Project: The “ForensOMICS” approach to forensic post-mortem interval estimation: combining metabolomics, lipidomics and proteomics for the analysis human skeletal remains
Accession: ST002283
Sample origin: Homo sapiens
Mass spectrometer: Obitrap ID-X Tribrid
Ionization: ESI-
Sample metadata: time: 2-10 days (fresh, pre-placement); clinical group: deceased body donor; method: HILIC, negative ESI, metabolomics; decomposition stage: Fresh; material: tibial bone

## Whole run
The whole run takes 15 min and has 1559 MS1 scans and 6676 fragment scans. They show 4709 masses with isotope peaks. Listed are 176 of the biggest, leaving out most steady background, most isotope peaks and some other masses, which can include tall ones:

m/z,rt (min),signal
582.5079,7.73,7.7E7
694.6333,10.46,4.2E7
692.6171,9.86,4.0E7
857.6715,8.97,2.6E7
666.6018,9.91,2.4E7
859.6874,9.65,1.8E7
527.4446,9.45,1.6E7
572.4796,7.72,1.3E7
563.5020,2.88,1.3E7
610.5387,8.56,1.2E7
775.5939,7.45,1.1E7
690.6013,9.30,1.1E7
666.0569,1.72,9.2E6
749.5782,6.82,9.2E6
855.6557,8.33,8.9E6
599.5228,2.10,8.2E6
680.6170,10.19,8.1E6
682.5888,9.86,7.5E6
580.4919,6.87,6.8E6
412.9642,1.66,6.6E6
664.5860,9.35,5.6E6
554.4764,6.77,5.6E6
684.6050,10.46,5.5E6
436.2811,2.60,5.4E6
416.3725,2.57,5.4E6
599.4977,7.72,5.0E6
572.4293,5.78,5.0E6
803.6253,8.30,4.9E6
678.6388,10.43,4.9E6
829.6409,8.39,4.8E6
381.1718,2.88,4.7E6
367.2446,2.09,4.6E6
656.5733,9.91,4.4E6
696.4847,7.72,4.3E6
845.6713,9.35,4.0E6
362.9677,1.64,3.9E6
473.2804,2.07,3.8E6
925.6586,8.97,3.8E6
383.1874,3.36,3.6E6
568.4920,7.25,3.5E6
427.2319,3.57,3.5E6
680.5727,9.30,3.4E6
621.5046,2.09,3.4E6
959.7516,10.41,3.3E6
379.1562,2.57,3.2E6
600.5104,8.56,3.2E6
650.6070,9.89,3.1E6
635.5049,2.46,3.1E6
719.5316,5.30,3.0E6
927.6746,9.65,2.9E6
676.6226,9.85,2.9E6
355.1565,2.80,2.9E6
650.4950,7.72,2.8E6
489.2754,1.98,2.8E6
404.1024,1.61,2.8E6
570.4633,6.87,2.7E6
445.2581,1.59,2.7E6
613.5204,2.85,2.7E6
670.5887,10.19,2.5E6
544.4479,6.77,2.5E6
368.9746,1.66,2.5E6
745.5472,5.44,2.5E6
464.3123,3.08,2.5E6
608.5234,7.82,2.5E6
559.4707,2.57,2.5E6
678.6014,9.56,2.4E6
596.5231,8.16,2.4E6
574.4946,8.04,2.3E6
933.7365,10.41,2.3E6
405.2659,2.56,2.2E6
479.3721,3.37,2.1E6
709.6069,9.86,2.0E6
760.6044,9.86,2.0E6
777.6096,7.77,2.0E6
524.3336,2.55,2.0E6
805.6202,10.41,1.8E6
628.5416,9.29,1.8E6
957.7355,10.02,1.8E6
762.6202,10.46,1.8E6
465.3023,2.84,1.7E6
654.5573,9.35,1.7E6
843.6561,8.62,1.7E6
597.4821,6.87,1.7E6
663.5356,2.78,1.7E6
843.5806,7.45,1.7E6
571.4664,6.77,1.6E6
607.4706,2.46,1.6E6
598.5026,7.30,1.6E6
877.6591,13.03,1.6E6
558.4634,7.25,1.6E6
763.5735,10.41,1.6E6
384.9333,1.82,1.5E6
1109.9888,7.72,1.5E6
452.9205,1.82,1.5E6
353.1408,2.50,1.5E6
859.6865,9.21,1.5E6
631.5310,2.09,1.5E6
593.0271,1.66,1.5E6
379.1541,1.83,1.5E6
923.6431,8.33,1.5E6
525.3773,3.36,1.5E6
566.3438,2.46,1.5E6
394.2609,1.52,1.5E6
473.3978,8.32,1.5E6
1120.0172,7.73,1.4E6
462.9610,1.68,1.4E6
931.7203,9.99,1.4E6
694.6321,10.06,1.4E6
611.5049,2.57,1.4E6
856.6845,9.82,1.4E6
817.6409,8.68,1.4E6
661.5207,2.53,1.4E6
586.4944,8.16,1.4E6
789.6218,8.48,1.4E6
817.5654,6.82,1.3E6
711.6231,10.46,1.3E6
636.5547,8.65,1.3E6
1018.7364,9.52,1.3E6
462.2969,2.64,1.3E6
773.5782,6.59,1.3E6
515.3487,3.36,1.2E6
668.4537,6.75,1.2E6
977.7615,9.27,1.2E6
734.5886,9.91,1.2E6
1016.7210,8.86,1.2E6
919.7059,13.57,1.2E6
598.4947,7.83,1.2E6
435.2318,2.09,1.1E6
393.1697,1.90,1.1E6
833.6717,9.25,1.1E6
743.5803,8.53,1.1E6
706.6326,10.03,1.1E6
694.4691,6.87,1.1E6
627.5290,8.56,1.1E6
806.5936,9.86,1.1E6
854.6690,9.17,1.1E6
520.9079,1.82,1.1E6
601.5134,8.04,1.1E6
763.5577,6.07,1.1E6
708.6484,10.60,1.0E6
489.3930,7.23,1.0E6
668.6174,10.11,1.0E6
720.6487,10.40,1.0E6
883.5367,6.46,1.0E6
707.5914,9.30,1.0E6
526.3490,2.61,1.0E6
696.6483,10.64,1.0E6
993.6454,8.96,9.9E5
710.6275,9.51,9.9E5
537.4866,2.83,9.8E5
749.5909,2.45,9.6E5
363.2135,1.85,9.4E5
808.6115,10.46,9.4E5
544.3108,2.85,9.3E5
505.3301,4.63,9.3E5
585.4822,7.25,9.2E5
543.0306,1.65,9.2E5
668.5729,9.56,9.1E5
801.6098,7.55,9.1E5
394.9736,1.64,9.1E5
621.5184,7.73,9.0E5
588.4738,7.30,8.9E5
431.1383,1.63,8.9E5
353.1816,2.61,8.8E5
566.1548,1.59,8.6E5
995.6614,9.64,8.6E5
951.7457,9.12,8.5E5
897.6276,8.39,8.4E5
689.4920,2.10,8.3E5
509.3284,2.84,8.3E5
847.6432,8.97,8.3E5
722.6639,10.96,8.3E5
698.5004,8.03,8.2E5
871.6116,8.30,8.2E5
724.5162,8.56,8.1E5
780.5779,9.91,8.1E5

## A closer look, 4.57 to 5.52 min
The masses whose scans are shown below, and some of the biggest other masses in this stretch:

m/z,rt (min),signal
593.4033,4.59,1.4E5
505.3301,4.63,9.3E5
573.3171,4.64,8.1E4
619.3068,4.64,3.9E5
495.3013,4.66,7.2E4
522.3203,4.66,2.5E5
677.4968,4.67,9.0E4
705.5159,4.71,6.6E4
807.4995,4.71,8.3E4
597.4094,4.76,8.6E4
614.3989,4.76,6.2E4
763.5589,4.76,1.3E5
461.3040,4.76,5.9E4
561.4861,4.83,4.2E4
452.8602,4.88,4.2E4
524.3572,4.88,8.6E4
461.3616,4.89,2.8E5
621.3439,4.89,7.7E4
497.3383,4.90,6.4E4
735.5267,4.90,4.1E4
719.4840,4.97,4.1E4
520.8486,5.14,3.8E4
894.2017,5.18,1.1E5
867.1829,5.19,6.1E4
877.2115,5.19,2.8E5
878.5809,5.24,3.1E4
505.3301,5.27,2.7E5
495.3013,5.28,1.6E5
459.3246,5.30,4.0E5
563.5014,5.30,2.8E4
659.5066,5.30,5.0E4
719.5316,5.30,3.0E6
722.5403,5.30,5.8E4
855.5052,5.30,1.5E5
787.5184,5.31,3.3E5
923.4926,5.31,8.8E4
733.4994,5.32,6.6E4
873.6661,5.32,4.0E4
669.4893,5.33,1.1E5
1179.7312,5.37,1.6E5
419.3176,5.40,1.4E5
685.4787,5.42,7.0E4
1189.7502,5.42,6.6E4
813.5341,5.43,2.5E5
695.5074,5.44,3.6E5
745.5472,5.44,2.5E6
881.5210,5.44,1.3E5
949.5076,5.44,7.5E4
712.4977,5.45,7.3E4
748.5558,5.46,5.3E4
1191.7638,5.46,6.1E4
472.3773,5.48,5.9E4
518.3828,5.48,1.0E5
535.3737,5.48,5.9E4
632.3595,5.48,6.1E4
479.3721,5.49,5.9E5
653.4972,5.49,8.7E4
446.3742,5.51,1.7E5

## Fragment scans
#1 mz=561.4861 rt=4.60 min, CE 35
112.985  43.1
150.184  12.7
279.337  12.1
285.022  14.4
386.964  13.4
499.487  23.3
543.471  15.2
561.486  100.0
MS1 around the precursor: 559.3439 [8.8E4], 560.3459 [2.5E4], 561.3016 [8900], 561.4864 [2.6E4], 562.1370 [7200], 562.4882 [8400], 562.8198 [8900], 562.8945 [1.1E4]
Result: Best ion formula, uncertain: C36H65O4-. Another ion of the same compound would help confirm this.

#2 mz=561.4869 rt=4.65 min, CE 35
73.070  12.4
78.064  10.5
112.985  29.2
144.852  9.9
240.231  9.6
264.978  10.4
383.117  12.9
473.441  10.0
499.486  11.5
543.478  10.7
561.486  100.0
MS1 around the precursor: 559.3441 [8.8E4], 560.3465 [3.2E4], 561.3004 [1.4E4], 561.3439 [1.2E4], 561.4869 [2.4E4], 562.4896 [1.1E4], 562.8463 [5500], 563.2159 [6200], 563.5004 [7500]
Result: Best ion formula, uncertain: C36H65O4-. Another ion of the same compound would help confirm this. The spectrum may be mixed.

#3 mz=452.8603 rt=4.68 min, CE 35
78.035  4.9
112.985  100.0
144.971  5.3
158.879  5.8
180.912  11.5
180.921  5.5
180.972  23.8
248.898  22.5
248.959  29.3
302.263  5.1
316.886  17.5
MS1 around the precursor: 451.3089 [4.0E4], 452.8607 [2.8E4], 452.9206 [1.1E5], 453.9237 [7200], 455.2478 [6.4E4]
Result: Likely inorganic or metal-containing ion. Estimated probability 0.80. The spectrum may be mixed.

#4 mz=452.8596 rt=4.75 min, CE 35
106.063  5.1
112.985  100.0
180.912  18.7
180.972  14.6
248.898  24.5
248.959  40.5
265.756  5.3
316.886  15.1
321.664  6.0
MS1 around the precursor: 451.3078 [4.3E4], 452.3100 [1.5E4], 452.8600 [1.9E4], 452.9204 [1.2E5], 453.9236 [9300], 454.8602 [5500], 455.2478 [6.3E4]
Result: Likely inorganic or metal-containing ion. Estimated probability 0.80. The spectrum may be mixed.

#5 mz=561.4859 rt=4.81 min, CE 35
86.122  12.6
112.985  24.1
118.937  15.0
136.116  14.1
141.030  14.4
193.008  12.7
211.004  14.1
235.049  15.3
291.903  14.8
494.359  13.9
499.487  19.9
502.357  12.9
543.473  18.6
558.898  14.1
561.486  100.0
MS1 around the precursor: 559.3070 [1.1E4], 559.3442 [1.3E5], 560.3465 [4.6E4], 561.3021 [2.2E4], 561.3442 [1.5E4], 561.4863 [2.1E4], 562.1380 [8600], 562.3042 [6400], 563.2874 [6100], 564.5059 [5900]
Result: Best ion formula, uncertain: C36H65O4-. Another ion of the same compound would help confirm this. Some main peaks are unassigned, so the spectrum may be mixed. The spectrum may be mixed.

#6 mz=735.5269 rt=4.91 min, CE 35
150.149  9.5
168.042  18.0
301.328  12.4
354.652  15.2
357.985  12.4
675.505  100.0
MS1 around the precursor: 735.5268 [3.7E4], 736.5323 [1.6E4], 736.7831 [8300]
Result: Best ion formula, uncertain: C38H76N2O9P-. Estimated probability 0.59.
Assigned peaks: 168.042 = C4H11NO4P-; 675.505 = C36H72N2O7P- loss of C2H4O2

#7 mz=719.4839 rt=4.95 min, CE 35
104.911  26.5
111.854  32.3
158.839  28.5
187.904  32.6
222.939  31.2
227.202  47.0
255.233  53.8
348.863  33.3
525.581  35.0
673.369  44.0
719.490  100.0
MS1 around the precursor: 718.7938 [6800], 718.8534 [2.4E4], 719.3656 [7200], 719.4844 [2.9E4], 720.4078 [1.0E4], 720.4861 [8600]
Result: Composition C38H72O10P-; not identified further. This scan alone may not settle the call. Some main peaks are unassigned, so the spectrum may be mixed. The spectrum may be mixed.

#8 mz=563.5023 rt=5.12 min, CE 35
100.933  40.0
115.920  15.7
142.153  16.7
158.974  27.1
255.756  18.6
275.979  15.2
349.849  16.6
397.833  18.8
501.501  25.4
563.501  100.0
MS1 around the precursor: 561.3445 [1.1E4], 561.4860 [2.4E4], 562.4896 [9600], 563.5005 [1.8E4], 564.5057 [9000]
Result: Likely inorganic or metal-containing ion. Estimated probability 0.65.

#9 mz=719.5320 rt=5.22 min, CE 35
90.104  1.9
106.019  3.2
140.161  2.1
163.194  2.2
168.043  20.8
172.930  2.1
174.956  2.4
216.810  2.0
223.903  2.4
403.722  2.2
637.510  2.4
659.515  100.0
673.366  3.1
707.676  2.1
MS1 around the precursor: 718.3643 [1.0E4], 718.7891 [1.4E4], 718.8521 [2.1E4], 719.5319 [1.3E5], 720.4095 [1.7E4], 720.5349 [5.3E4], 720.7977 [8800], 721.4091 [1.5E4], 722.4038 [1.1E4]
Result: sphingomyelin; SM 32:1;O2; C37H75N2O6P; [M+HCOO]-.

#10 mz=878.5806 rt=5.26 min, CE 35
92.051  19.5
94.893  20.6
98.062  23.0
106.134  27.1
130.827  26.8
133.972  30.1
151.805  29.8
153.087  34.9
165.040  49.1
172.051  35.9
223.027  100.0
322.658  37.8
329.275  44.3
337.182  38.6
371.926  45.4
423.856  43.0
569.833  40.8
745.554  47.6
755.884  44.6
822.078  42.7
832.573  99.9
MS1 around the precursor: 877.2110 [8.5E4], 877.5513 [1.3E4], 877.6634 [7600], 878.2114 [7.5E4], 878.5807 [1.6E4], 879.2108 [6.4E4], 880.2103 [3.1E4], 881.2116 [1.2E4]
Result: Losses from the precursor: CH2O2 to 832.573. Formula: undetermined. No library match. The spectrum may be mixed.

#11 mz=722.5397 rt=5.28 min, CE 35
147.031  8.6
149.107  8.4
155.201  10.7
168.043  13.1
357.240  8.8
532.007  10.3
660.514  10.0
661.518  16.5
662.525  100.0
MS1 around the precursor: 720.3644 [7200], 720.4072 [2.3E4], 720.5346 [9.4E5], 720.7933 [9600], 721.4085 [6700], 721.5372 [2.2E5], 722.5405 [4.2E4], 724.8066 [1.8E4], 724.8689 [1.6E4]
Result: Formula candidates: C38H76NO11- 0.08. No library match.

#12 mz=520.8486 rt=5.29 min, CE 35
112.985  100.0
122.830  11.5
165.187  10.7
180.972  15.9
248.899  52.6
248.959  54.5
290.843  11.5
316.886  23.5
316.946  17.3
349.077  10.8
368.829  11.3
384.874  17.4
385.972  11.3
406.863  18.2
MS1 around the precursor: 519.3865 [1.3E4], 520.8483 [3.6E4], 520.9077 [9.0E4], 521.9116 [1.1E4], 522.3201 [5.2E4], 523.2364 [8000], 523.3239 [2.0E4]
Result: Likely inorganic or metal-containing ion. Estimated probability 0.80. The spectrum may be mixed.

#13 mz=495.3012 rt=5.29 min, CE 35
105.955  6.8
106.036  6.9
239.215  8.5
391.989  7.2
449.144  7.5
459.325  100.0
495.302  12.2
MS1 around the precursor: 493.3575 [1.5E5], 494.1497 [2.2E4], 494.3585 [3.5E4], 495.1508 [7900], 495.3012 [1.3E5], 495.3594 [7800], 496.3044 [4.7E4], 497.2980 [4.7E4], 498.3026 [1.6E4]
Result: Losses from the precursor: HCl to 459.325. Formula candidates: C32H44ClO2- 0.09. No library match.

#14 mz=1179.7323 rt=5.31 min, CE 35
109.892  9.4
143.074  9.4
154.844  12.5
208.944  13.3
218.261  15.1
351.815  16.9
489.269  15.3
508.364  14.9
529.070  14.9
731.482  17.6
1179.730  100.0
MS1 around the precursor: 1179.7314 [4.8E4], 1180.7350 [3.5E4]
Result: Best ion formula, uncertain: C59H107N2O21-. This scan alone may not settle the call.

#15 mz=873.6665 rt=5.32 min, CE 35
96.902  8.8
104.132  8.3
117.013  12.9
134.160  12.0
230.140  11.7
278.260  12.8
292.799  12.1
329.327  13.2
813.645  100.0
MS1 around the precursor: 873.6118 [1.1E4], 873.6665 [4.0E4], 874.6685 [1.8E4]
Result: Probably SM 42:2;O3, C47H93N2O7P, as [M+HCOO]-. This scan alone may not settle the call. Estimated probability 0.77.
Assigned peaks: 230.140 = C11H20NO4-; 813.645 = C46H90N2O7P- loss of C2H4O2

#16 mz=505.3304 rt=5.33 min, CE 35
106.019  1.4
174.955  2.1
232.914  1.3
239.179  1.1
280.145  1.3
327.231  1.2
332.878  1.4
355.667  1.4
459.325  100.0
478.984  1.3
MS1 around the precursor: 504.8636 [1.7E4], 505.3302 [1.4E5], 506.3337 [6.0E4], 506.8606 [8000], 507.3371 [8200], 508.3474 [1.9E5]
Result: Best ion formula, uncertain: C33H45O4-. Estimated probability 0.66.
Assigned peaks: 459.325 = C32H43O2- loss of CH2O2

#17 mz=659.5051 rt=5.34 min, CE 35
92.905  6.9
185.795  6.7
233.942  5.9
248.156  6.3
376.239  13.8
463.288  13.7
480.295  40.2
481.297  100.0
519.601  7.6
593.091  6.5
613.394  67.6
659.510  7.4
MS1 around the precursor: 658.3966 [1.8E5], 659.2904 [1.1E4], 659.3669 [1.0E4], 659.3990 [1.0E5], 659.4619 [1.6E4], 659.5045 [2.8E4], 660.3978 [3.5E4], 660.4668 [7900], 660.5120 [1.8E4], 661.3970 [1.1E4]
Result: Best ion formula, uncertain: C36H72N2O6P-. Some main peaks are unassigned, so the spectrum may be mixed. The spectrum may be mixed.

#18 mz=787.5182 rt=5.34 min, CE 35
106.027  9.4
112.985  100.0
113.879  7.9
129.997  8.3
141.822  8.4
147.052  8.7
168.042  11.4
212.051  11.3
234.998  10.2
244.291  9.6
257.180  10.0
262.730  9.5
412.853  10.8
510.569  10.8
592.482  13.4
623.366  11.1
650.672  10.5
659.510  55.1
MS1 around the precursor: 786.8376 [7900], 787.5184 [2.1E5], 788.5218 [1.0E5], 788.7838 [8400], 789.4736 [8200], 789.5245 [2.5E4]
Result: Comes out with scan 9, and together they fit one molecule, C37H75N2O6P, as [M+HCOO]- there and [M+HCOO+HCOONa]- here. The ion is then C39H77N2NaO10P-.
Assigned peaks: 106.027 = C4H5NNaO-; 112.985 = C2H2NaO4-; 147.052 = C6H8N2NaO-

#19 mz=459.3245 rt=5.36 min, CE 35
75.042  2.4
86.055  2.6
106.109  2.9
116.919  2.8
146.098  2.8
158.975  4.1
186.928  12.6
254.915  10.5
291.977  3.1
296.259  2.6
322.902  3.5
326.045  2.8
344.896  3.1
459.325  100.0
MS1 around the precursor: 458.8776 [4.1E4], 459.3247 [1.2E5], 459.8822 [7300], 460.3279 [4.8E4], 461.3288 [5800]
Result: Best ion formula, uncertain: C32H43O2-. Another ion of the same compound would help confirm this.

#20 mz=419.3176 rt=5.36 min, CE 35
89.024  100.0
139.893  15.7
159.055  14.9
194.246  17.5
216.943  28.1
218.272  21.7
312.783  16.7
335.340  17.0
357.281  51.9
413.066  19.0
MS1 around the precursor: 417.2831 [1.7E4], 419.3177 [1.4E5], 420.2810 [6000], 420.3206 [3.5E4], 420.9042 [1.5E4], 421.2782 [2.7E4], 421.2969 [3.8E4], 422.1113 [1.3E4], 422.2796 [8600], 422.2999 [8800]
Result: Formula candidates: C26H43O4- 0.24. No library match.

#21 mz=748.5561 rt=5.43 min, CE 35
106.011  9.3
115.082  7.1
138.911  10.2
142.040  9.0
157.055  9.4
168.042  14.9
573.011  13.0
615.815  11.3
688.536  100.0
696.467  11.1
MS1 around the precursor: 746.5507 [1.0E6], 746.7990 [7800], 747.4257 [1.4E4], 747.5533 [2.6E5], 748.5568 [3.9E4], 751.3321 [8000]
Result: Tentatively the lipid HexCer 32:0;O3 (C38H75NO9, [M+CH3COO]-). Estimated probability 0.55.
Assigned peaks: 688.536 = C38H74NO9- loss of C2H4O2

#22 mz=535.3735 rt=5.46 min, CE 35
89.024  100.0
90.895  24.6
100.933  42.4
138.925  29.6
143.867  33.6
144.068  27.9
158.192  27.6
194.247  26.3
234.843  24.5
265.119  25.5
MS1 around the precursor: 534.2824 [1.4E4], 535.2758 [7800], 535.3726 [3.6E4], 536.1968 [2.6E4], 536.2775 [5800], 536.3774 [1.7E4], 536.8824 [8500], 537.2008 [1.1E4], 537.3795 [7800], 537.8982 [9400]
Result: Formula: undetermined. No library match.

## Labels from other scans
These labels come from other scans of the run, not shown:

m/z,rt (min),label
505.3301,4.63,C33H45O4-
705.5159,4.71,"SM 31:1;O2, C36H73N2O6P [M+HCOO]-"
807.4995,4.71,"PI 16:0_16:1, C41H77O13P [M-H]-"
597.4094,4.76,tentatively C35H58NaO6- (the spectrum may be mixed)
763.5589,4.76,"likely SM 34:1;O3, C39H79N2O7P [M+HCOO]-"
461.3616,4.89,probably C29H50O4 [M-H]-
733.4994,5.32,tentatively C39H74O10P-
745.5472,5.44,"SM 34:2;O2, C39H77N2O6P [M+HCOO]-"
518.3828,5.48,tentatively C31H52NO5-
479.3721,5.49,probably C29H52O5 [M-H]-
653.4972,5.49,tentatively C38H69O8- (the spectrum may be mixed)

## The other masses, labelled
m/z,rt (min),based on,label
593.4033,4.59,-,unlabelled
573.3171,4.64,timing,probably [M+HCOO+HCOONa]- of the molecule that gives 505.3301 (C32H44O2)
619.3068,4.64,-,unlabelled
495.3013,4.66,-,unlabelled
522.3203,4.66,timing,probably [M+NO3]- of the molecule that gives 505.3301 (C32H44O2)
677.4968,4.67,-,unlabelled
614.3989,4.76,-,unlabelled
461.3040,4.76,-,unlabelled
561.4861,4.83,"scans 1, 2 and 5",tentatively C36H65O4-
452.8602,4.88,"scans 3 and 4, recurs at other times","probably an inorganic or metal-containing ion (perhaps background, or a peak's tail)"
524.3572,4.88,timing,probably [M+NO3]- of the molecule that gives 461.3616 (C29H50O4)
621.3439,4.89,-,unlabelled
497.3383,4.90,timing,probably [M+Cl]- of the molecule that gives 461.3616 (C29H50O4)
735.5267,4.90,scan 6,tentatively C38H76N2O9P-
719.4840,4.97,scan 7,probably C38H72O10P- (the spectrum may be mixed)
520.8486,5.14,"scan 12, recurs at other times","probably an inorganic or metal-containing ion (perhaps background, or a peak's tail)"
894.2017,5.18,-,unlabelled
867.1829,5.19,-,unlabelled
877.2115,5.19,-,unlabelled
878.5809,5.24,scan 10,unlabelled
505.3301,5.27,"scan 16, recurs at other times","tentatively C33H45O4- (perhaps background, or a peak's tail)"
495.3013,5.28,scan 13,unlabelled
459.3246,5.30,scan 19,tentatively C32H43O2-
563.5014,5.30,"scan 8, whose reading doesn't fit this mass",unlabelled
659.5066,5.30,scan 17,tentatively C36H72N2O6P- (the spectrum may be mixed)
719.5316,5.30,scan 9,"SM 32:1;O2, C37H75N2O6P [M+HCOO]-"
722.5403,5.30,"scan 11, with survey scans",probably an isotope peak of 719.5316
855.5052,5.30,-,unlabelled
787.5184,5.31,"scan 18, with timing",probably [M+HCOO+HCOONa]- of the molecule that gives 719.5316 (SM 32:1;O2)
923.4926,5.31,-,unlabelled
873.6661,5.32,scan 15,"likely SM 42:2;O3, C47H93N2O7P [M+HCOO]-"
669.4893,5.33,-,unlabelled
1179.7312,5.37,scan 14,tentatively C59H107N2O21-
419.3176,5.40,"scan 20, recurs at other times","unlabelled (perhaps background, or a peak's tail)"
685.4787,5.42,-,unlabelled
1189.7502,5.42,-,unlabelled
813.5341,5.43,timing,probably [M+HCOO+HCOONa]- of the molecule that gives 745.5472 (SM 34:2;O2)
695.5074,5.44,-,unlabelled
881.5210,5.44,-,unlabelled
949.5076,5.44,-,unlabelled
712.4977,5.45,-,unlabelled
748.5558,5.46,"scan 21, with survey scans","probably an isotope peak of 745.5472, and not the ion that its scan alone suggests"
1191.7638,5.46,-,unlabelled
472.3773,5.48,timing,probably [M-H]- of the molecule that gives 518.3828 (tentatively C30H51NO3)
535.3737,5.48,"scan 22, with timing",probably [M+NO3]- of the molecule that gives 518.3828 (tentatively C30H51NO3)
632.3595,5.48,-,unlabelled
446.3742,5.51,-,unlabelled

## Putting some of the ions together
- At 4.63 min, 3 masses probably come from one molecule, C32H44O2: 505.3301 [M+HCOO]-, 522.3203 [M+NO3]- and 573.3171 [M+HCOO+HCOONa]-.
- At 4.89 min, 3 masses probably come from one molecule, C29H50O4: 461.3616 [M-H]-, 497.3383 [M+Cl]- and 524.3572 [M+NO3]-.
- At 5.30 min, 2 masses probably come from one molecule, SM 32:1;O2 (C37H75N2O6P): 719.5316 [M+HCOO]- and 787.5184 [M+HCOO+HCOONa]-.
- At 5.44 min, 2 masses probably come from one molecule, SM 34:2;O2 (C39H77N2O6P): 745.5472 [M+HCOO]- and 813.5341 [M+HCOO+HCOONa]-.
- At 5.48 min, 3 masses probably come from one molecule, C30H51NO3: 518.3828 [M+HCOO]-, 472.3773 [M-H]- and 535.3737 [M+NO3]-.